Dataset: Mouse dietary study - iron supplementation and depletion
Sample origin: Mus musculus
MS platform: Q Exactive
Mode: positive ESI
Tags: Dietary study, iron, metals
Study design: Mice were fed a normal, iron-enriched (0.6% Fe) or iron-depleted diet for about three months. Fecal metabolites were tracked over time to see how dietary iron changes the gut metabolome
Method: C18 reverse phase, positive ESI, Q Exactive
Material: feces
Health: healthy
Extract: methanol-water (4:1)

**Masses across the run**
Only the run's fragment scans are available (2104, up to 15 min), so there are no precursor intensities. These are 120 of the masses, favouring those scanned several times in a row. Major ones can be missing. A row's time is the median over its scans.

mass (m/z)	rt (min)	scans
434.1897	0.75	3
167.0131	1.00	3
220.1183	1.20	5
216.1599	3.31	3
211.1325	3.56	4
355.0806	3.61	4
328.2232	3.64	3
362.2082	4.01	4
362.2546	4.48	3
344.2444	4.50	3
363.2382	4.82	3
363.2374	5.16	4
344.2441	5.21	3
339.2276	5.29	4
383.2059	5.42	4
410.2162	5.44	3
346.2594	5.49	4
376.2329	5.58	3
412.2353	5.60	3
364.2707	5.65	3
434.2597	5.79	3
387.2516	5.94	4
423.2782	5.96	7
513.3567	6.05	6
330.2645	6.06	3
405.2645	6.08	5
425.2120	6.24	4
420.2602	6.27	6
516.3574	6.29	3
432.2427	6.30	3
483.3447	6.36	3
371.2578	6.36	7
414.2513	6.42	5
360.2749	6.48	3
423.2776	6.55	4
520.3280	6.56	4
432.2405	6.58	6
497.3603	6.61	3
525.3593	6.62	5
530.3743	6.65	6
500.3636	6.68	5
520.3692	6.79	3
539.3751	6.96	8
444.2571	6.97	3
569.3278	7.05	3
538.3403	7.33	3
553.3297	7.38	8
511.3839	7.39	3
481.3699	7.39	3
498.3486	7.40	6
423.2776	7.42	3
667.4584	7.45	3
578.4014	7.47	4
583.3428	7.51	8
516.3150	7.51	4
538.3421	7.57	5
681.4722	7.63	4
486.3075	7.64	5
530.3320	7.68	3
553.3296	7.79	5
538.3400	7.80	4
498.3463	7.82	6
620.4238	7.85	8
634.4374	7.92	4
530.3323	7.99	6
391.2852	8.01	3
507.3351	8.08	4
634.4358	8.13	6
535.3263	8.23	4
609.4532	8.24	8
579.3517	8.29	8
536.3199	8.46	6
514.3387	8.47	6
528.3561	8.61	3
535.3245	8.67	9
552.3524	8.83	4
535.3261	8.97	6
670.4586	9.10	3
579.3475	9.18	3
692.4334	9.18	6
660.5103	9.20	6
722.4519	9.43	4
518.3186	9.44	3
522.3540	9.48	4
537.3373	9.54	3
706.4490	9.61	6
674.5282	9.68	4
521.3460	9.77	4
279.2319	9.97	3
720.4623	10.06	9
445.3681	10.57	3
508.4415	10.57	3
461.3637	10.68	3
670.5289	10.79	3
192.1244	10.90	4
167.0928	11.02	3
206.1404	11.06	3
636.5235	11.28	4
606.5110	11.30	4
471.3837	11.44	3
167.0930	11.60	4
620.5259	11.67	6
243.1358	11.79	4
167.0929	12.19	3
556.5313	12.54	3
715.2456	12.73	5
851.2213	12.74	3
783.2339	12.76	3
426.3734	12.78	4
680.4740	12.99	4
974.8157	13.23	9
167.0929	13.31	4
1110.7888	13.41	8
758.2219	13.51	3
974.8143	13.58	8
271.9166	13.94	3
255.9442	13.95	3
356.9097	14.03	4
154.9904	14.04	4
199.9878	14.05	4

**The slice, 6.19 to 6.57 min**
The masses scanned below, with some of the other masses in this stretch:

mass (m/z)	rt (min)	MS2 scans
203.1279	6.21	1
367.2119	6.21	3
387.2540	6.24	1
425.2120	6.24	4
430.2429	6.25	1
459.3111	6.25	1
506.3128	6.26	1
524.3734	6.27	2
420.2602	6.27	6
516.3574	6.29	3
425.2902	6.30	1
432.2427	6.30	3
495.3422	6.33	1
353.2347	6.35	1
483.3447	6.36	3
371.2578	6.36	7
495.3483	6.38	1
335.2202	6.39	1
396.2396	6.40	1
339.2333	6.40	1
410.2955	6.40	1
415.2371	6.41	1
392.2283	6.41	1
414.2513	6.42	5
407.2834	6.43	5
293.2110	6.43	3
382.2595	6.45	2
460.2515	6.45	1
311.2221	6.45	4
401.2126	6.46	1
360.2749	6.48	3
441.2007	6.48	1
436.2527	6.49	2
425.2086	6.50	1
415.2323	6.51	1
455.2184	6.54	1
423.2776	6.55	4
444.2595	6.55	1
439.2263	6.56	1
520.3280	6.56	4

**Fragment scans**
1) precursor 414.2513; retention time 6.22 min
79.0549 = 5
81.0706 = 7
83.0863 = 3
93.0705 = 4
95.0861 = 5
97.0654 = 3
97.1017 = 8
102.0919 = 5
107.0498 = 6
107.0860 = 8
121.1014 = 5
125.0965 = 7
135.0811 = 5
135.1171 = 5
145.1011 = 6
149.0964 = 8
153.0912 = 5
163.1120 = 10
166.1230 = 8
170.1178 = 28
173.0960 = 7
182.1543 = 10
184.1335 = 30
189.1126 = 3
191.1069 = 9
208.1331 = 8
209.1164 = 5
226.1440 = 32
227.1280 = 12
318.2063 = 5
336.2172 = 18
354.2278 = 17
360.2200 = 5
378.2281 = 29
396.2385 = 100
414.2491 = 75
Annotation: Formula candidates: C21H36NO7+ 0.72. If right, neutral C21H35NO7, [M+H]+. Under C21H36NO7+: fragment formulas: 396.2385 C21H34NO6+, 378.2281 C21H32NO5+, 360.2200 C21H30NO4+, 354.2278 C19H32NO5+, 336.2172 C19H30NO4+, 318.2063 C19H28NO3+, 227.1280 C12H19O4+, 226.1440 C12H20NO3+, 208.1331 C12H18NO2+, 191.1069 C12H15O2+, 184.1335 C10H18NO2+, 182.1543 C11H20NO+, 173.0960 C12H13O+, 170.1178 C9H16NO2+, 166.1230 C10H16NO+, 163.1120 C11H15O+, 153.0912 C9H13O2+, 149.0964 C10H13O+, 145.1011 C11H13+, 135.1171 C10H15+, 135.0811 C9H11O+, 125.0965 C8H13O+, 121.1014 C9H13+, 107.0860 C8H11+, 107.0498 C7H7O+, 102.0919 C5H12NO+, 97.1017 C7H13+, 95.0861 C7H11+, 93.0705 C7H9+, 81.0706 C6H9+, 79.0549 C6H7+. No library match.

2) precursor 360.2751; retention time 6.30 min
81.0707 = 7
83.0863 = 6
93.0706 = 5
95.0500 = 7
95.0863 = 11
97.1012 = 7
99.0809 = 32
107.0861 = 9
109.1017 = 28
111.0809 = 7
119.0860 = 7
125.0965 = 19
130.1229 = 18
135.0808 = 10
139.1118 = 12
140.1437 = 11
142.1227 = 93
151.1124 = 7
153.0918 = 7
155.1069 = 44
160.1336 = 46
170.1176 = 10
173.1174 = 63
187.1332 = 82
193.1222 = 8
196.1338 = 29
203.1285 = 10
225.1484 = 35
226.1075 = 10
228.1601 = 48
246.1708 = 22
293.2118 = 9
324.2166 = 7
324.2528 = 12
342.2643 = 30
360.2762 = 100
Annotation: Likely formula C19H37NO5 ([M+H]+, ion C19H38NO5+). Confidence 0.87. Likely class: Fatty Acyls.
Peaks: 81.0707 = C6H9+; 83.0863 = C6H11+; 93.0706 = C7H9+; 95.0500 = C6H7O+; 95.0863 = C7H11+; 97.1012 = C7H13+; 99.0809 = C6H11O+; 107.0861 = C8H11+; 109.1017 = C8H13+; 111.0809 = C7H11O+; 119.0860 = C9H11+; 125.0965 = C8H13O+; 130.1229 = C7H16NO+; 135.0808 = C9H11O+; 139.1118 = C9H15O+; 140.1437 = C9H18N+; 142.1227 = C8H16NO+; 151.1124 = C10H15O+; 153.0918 = C9H13O2+; 155.1069 = C9H15O2+; 160.1336 = C8H18NO2+; 170.1176 = C9H16NO2+; 173.1174 = C9H17O3+; 187.1332 = C10H19O3+; 193.1222 = C12H17O2+; 196.1338 = C11H18NO2+; 203.1285 = C10H19O4+; 228.1601 = C12H22NO3+; 246.1708 = C12H24NO4+; 293.2118 = C18H29O3+; 342.2643 = C19H36NO4+ (loss of H2O); 360.2762 = C19H38NO5+ (precursor)

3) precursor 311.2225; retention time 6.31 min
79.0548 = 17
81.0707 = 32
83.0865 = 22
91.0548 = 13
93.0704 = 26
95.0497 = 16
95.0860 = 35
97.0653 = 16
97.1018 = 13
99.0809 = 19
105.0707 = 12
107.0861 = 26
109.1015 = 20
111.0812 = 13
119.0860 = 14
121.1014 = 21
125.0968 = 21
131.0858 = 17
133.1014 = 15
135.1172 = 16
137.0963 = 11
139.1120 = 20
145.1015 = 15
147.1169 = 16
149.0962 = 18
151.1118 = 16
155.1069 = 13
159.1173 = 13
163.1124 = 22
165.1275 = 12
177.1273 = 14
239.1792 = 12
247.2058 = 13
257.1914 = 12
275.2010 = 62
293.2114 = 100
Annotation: Composition C18H31O4+; not identified further. Confidence 1.00.
Peaks: 79.0548 = C6H7+; 81.0707 = C6H9+; 83.0865 = C6H11+; 91.0548 = C7H7+; 93.0704 = C7H9+; 95.0497 = C6H7O+; 95.0860 = C7H11+; 97.0653 = C6H9O+; 97.1018 = C7H13+; 99.0809 = C6H11O+; 105.0707 = C8H9+; 107.0861 = C8H11+; 109.1015 = C8H13+; 111.0812 = C7H11O+; 119.0860 = C9H11+; 121.1014 = C9H13+; 125.0968 = C8H13O+; 131.0858 = C10H11+; 133.1014 = C10H13+; 135.1172 = C10H15+; 137.0963 = C9H13O+; 139.1120 = C9H15O+; 145.1015 = C11H13+; 147.1169 = C11H15+; 149.0962 = C10H13O+; 151.1118 = C10H15O+; 155.1069 = C9H15O2+; 159.1173 = C12H15+; 163.1124 = C11H15O+; 165.1275 = C11H17O+; 177.1273 = C12H17O+; 239.1792 = C18H23+; 247.2058 = C17H27O+ (loss of CH2O2 + H2O); 257.1914 = C18H25O+ (loss of 3 H2O); 275.2010 = C18H27O2+ (loss of 2 H2O); 293.2114 = C18H29O3+ (loss of H2O)

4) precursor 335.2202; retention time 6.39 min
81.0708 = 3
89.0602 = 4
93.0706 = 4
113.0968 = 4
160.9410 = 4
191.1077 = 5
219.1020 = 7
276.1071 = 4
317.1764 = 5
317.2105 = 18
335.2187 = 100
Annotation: Composition C18H32NaO4+; not identified further. Another ion of the same compound would help confirm this. Confidence 0.96.
Peaks: 81.0708 = C6H9+; 93.0706 = C7H9+; 113.0968 = C7H13O+; 317.2105 = C18H30NaO3+ (loss of H2O); 335.2187 = C18H32NaO4+ (precursor)

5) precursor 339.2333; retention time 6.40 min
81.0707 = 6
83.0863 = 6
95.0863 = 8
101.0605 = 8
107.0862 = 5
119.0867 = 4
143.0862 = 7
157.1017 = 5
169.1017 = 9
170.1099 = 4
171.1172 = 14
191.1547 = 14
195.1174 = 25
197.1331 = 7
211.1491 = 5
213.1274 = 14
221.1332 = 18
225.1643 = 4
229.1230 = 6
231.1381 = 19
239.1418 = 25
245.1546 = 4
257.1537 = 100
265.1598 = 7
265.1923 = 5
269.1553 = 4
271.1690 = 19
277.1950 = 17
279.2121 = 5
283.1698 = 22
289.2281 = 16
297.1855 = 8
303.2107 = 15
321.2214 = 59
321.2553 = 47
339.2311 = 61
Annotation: Tentative composition C23H31O2+. Confidence 0.81.
Peaks: 81.0707 = C6H9+; 83.0863 = C6H11+; 95.0863 = C7H11+; 101.0605 = C5H9O2+; 107.0862 = C8H11+; 119.0867 = C9H11+; 143.0862 = C11H11+; 157.1017 = C12H13+; 169.1017 = C13H13+; 171.1172 = C13H15+; 195.1174 = C15H15+; 197.1331 = C15H17+; 211.1491 = C16H19+; 213.1274 = C15H17O+; 221.1332 = C17H17+; 225.1643 = C17H21+; 229.1230 = C15H17O2+; 231.1381 = C15H19O2+; 245.1546 = C16H21O2+ (loss of C7H10); 257.1537 = C17H21O2+ (loss of C6H10); 265.1598 = C19H21O+ (loss of C4H10O); 269.1553 = C18H21O2+ (loss of C5H10); 271.1690 = C18H23O2+ (loss of C5H8); 277.1950 = C21H25+ (loss of C2H6O2); 279.2121 = C21H27+ (loss of C2H4O2); 283.1698 = C19H23O2+ (loss of C4H8); 297.1855 = C20H25O2+ (loss of C3H6); 303.2107 = C23H27+ (loss of 2 H2O); 321.2214 = C23H29O+ (loss of H2O); 339.2311 = C23H31O2+ (precursor)

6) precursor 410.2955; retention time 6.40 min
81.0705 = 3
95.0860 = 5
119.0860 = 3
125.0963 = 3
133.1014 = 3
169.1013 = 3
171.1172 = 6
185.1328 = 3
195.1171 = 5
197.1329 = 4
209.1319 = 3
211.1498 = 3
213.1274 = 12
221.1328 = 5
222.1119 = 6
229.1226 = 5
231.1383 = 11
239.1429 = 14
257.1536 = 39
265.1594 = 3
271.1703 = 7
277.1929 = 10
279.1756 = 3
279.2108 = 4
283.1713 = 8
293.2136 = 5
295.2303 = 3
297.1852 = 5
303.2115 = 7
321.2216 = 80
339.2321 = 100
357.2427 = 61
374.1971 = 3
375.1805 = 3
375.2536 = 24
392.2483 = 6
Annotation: By mass alone: 171.1172 C13H15+, 95.0860 C7H11+. Formula: undetermined. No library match.

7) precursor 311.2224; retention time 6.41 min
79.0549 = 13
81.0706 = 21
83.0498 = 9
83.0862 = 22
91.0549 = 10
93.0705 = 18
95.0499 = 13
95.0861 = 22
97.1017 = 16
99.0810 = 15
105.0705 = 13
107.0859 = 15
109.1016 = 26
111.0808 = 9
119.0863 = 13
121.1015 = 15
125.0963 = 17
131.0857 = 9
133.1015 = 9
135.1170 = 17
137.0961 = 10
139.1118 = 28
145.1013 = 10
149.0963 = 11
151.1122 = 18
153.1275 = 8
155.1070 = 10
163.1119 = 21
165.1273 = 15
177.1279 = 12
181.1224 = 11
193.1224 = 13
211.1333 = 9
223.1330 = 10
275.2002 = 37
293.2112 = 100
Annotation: Composition C18H31O4+; not identified further. Confidence 1.00. Likely class: Fatty Acyls.
Peaks: 79.0549 = C6H7+; 81.0706 = C6H9+; 83.0498 = C5H7O+; 83.0862 = C6H11+; 91.0549 = C7H7+; 93.0705 = C7H9+; 95.0499 = C6H7O+; 95.0861 = C7H11+; 97.1017 = C7H13+; 99.0810 = C6H11O+; 105.0705 = C8H9+; 107.0859 = C8H11+; 109.1016 = C8H13+; 111.0808 = C7H11O+; 119.0863 = C9H11+; 121.1015 = C9H13+; 125.0963 = C8H13O+; 131.0857 = C10H11+; 133.1015 = C10H13+; 135.1170 = C10H15+; 137.0961 = C9H13O+; 139.1118 = C9H15O+; 145.1013 = C11H13+; 149.0963 = C10H13O+; 151.1122 = C10H15O+; 153.1275 = C10H17O+; 155.1070 = C9H15O2+; 163.1119 = C11H15O+; 165.1273 = C11H17O+; 177.1279 = C12H17O+; 181.1224 = C11H17O2+; 193.1224 = C12H17O2+; 211.1333 = C12H19O3+; 223.1330 = C13H19O3+ (loss of C5H12O); 275.2002 = C18H27O2+ (loss of 2 H2O); 293.2112 = C18H29O3+ (loss of H2O)

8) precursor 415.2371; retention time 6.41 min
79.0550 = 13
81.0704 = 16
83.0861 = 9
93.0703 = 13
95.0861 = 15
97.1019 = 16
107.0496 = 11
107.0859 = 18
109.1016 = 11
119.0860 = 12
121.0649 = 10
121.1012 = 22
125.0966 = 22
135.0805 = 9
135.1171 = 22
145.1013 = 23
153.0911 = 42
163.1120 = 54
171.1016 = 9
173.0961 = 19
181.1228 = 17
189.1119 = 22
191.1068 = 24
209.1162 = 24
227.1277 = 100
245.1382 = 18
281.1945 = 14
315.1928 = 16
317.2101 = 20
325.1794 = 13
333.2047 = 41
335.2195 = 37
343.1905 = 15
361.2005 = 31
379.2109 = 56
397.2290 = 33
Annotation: Mass differences fit H2O to 397.2290. By mass alone: 145.1013 C11H13+, 135.1171 C10H15+, 125.0966 C8H13O+, 121.1012 C9H13+, 119.0860 C9H11+, 109.1016 C8H13+, 107.0859 C8H11+, 107.0496 C7H7O+, 97.1019 C7H13+, 95.0861 C7H11+, 93.0703 C7H9+, 83.0861 C6H11+, 81.0704 C6H9+, 79.0550 C6H7+. Formula: undetermined. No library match.

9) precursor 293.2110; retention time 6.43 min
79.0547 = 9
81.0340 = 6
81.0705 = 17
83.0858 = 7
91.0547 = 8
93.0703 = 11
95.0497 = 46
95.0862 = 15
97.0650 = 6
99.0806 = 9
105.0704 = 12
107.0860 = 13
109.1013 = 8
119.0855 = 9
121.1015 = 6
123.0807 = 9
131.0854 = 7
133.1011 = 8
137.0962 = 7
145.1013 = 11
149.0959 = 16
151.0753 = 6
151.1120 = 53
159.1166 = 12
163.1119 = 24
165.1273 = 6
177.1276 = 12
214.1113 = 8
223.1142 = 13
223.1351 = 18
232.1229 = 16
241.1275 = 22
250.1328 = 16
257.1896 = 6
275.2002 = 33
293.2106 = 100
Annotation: Composition C18H29O3+; not identified further. Confidence 1.00.
Peaks: 79.0547 = C6H7+; 81.0340 = C5H5O+; 81.0705 = C6H9+; 83.0858 = C6H11+; 91.0547 = C7H7+; 93.0703 = C7H9+; 95.0497 = C6H7O+; 95.0862 = C7H11+; 97.0650 = C6H9O+; 99.0806 = C6H11O+; 105.0704 = C8H9+; 107.0860 = C8H11+; 109.1013 = C8H13+; 119.0855 = C9H11+; 121.1015 = C9H13+; 123.0807 = C8H11O+; 131.0854 = C10H11+; 133.1011 = C10H13+; 137.0962 = C9H13O+; 145.1013 = C11H13+; 149.0959 = C10H13O+; 151.0753 = C9H11O2+; 151.1120 = C10H15O+; 159.1166 = C12H15+; 163.1119 = C11H15O+; 165.1273 = C11H17O+; 177.1276 = C12H17O+; 257.1896 = C18H25O+ (loss of 2 H2O); 275.2002 = C18H27O2+ (loss of H2O); 293.2106 = C18H29O3+ (precursor)

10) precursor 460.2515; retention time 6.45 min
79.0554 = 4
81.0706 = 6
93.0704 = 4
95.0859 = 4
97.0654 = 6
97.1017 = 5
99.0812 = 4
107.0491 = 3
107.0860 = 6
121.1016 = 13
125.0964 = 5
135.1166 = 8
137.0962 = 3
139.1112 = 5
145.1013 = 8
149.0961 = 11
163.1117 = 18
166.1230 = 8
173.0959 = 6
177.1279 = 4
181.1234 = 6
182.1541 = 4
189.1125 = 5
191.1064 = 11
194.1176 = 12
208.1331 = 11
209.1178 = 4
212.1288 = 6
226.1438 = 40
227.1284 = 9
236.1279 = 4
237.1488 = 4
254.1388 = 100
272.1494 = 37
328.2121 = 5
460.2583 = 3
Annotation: By mass alone: 145.1013 C11H13+, 135.1166 C10H15+, 121.1016 C9H13+, 107.0860 C8H11+, 97.0654 C6H9O+, 81.0706 C6H9+. Formula: undetermined. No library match.

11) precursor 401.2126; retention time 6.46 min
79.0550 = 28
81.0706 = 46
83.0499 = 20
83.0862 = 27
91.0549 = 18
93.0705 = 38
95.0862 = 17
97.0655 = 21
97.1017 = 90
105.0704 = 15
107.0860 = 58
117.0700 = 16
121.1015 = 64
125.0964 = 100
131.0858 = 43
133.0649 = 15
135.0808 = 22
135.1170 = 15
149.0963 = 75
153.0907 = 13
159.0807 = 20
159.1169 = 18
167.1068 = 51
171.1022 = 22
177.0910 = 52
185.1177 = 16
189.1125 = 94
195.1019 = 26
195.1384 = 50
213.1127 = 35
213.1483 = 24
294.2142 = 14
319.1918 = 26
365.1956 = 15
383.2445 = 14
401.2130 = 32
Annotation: By mass alone: 159.1169 C12H15+, 135.1170 C10H15+, 131.0858 C10H11+, 121.1015 C9H13+, 117.0700 C9H9+, 107.0860 C8H11+, 105.0704 C8H9+, 97.1017 C7H13+, 97.0655 C6H9O+, 95.0862 C7H11+, 93.0705 C7H9+, 91.0549 C7H7+, 83.0862 C6H11+, 83.0499 C5H7O+, 81.0706 C6H9+, 79.0550 C6H7+. Formula: undetermined. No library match.

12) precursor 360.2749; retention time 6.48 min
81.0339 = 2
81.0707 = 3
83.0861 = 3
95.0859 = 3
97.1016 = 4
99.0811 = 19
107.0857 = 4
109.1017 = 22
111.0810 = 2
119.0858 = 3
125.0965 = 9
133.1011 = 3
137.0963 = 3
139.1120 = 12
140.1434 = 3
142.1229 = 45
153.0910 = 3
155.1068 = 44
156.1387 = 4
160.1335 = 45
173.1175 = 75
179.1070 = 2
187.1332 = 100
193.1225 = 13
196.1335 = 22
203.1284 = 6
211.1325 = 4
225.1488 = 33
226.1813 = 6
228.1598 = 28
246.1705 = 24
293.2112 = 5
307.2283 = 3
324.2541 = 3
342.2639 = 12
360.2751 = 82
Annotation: Likely formula C19H37NO5 ([M+H]+, ion C19H38NO5+). Confidence 0.88. Likely class: Fatty Acyls.
Peaks: 99.0811 = C6H11O+; 109.1017 = C8H13+; 125.0965 = C8H13O+; 139.1120 = C9H15O+; 142.1229 = C8H16NO+; 155.1068 = C9H15O2+; 156.1387 = C9H18NO+; 160.1335 = C8H18NO2+; 173.1175 = C9H17O3+; 187.1332 = C10H19O3+; 193.1225 = C12H17O2+; 196.1335 = C11H18NO2+; 203.1284 = C10H19O4+; 226.1813 = C13H24NO2+; 228.1598 = C12H22NO3+; 246.1705 = C12H24NO4+; 293.2112 = C18H29O3+; 342.2639 = C19H36NO4+ (loss of H2O); 360.2751 = C19H38NO5+ (precursor)

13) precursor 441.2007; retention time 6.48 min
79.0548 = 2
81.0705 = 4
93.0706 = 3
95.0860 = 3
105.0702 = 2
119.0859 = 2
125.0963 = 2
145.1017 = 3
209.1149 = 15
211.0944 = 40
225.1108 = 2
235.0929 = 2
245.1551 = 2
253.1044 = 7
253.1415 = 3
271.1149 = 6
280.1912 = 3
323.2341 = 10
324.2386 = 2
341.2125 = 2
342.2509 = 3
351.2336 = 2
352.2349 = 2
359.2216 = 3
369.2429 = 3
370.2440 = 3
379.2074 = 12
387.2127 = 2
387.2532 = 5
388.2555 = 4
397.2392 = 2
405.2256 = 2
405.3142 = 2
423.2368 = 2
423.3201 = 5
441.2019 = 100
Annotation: By mass alone: 145.1017 C11H13+, 105.0702 C8H9+, 95.0860 C7H11+, 93.0706 C7H9+, 81.0705 C6H9+. Formula: undetermined. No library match.

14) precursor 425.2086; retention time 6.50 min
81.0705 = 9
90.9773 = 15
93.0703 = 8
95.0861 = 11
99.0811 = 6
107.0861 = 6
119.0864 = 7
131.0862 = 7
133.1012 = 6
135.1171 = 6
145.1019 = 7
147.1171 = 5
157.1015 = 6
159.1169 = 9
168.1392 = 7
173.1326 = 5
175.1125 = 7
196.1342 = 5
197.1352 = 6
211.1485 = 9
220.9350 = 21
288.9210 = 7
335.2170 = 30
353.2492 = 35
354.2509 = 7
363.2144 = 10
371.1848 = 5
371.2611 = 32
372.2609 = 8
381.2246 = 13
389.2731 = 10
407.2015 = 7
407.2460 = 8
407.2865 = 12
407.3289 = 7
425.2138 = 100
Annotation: By mass alone: 173.1326 C13H17+, 168.1392 C10H18NO+, 159.1169 C12H15+, 157.1015 C12H13+, 147.1171 C11H15+, 145.1019 C11H13+, 135.1171 C10H15+, 133.1012 C10H13+, 131.0862 C10H11+, 119.0864 C9H11+, 107.0861 C8H11+, 99.0811 C6H11O+, 95.0861 C7H11+, 93.0703 C7H9+, 81.0705 C6H9+. Formula: undetermined. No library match.

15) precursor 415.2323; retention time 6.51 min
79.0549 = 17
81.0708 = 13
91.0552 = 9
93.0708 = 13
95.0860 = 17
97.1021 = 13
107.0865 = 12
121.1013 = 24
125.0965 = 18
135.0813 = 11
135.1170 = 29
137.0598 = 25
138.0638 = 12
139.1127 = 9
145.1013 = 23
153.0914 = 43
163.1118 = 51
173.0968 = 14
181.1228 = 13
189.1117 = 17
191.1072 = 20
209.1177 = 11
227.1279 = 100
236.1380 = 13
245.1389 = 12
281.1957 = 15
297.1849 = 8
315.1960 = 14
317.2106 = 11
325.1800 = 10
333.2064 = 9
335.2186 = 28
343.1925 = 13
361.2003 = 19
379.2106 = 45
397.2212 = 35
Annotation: Tentative composition C21H35O8+. Confidence 0.69.
Peaks: 79.0549 = C6H7+; 81.0708 = C6H9+; 91.0552 = C7H7+; 93.0708 = C7H9+; 95.0860 = C7H11+; 97.1021 = C7H13+; 107.0865 = C8H11+; 121.1013 = C9H13+; 125.0965 = C8H13O+; 135.0813 = C9H11O+; 135.1170 = C10H15+; 137.0598 = C8H9O2+; 139.1127 = C9H15O+; 145.1013 = C11H13+; 153.0914 = C9H13O2+; 163.1118 = C11H15O+; 173.0968 = C12H13O+; 181.1228 = C11H17O2+; 191.1072 = C12H15O2+; 209.1177 = C12H17O3+; 227.1279 = C12H19O4+; 245.1389 = C12H21O5+; 281.1957 = C13H29O6+; 297.1849 = C20H25O2+; 315.1960 = C20H27O3+; 325.1800 = C21H25O3+; 333.2064 = C20H29O4+; 343.1925 = C21H27O4+

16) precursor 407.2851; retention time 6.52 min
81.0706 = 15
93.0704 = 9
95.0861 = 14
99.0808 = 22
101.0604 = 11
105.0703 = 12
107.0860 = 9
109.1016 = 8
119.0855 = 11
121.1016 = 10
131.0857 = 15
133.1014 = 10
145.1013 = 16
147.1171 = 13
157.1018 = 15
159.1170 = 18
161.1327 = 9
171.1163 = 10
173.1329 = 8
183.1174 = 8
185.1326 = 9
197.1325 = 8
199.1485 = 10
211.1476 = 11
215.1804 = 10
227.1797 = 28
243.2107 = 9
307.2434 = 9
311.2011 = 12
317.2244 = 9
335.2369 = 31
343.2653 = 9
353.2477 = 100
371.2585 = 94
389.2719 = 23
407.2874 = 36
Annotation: By mass alone: 173.1329 C13H17+, 161.1327 C12H17+, 159.1170 C12H15+, 157.1018 C12H13+, 147.1171 C11H15+, 145.1013 C11H13+, 133.1014 C10H13+, 131.0857 C10H11+, 121.1016 C9H13+, 119.0855 C9H11+, 109.1016 C8H13+, 107.0860 C8H11+, 105.0703 C8H9+, 101.0604 C5H9O2+, 99.0808 C6H11O+, 95.0861 C7H11+, 93.0704 C7H9+, 81.0706 C6H9+. Formula: undetermined. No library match.

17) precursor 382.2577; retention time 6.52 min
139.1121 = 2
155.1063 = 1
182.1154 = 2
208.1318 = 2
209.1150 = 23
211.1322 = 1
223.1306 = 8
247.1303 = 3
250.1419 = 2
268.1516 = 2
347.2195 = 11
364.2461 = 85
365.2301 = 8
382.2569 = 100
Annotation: Tentative composition C19H37NNaO5+. Confidence 0.64.
Peaks: 209.1150 = C10H18NaO3+; 223.1306 = C11H20NaO3+; 364.2461 = C19H35NNaO4+ (loss of H2O); 365.2301 = C19H34NaO5+ (loss of NH3); 382.2569 = C19H37NNaO5+ (precursor)

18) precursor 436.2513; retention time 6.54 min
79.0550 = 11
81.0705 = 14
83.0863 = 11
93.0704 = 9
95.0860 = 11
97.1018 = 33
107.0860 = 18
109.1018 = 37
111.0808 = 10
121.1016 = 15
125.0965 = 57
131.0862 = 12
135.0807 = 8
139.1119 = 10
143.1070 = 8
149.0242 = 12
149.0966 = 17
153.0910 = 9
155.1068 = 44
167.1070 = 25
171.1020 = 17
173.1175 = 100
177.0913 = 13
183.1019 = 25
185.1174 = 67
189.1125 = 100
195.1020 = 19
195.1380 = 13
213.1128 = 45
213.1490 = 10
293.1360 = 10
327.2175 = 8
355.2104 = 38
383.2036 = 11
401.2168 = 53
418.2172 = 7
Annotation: Likely formula C20H34O9 ([M+NH4]+, ion C20H38NO9+). Confidence 0.92.
Peaks: 79.0550 = C6H7+; 81.0705 = C6H9+; 83.0863 = C6H11+; 93.0704 = C7H9+; 95.0860 = C7H11+; 97.1018 = C7H13+; 107.0860 = C8H11+; 109.1018 = C8H13+; 111.0808 = C7H11O+; 121.1016 = C9H13+; 125.0965 = C8H13O+; 131.0862 = C10H11+; 135.0807 = C9H11O+; 139.1119 = C9H15O+; 143.1070 = C8H15O2+; 149.0242 = C8H5O3+; 149.0966 = C10H13O+; 153.0910 = C9H13O2+; 155.1068 = C9H15O2+; 167.1070 = C10H15O2+; 171.1020 = C9H15O3+; 173.1175 = C9H17O3+; 177.0913 = C11H13O2+; 183.1019 = C10H15O3+; 185.1174 = C10H17O3+; 189.1125 = C9H17O4+; 195.1020 = C11H15O3+; 195.1380 = C12H19O2+; 213.1128 = C11H17O4+; 213.1490 = C12H21O3+; 327.2175 = C18H31O5+; 401.2168 = C20H33O8+ (loss of H2O + NH3)

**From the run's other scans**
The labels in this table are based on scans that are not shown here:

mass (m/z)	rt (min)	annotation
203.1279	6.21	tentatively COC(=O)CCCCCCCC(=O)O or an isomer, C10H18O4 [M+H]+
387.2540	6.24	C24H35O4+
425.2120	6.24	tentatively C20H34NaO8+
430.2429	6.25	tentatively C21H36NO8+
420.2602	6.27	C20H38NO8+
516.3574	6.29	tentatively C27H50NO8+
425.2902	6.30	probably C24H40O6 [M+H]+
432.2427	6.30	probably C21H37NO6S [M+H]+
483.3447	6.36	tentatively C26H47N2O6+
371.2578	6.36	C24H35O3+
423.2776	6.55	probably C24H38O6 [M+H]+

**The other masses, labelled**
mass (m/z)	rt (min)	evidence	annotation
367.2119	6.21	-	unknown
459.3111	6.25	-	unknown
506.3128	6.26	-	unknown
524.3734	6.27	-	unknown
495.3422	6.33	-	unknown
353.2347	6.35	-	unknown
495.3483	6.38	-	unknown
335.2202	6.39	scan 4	probably C18H32NaO4+
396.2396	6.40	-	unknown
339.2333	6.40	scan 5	tentatively C23H31O2+
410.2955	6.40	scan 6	unknown
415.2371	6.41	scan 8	unknown
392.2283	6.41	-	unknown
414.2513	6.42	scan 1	unknown
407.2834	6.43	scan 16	unknown
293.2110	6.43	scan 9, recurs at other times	C18H29O3+ (perhaps background, or a peak's tail)
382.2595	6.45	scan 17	tentatively C19H37NNaO5+
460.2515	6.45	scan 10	unknown
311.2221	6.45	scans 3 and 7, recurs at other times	C18H31O4+ (perhaps background, or a peak's tail)
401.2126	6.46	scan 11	unknown
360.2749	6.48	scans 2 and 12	probably C19H37NO5 [M+H]+
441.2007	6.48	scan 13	unknown
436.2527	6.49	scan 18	probably C20H34O9 [M+NH4]+
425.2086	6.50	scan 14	unknown
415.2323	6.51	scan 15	tentatively C21H35O8+
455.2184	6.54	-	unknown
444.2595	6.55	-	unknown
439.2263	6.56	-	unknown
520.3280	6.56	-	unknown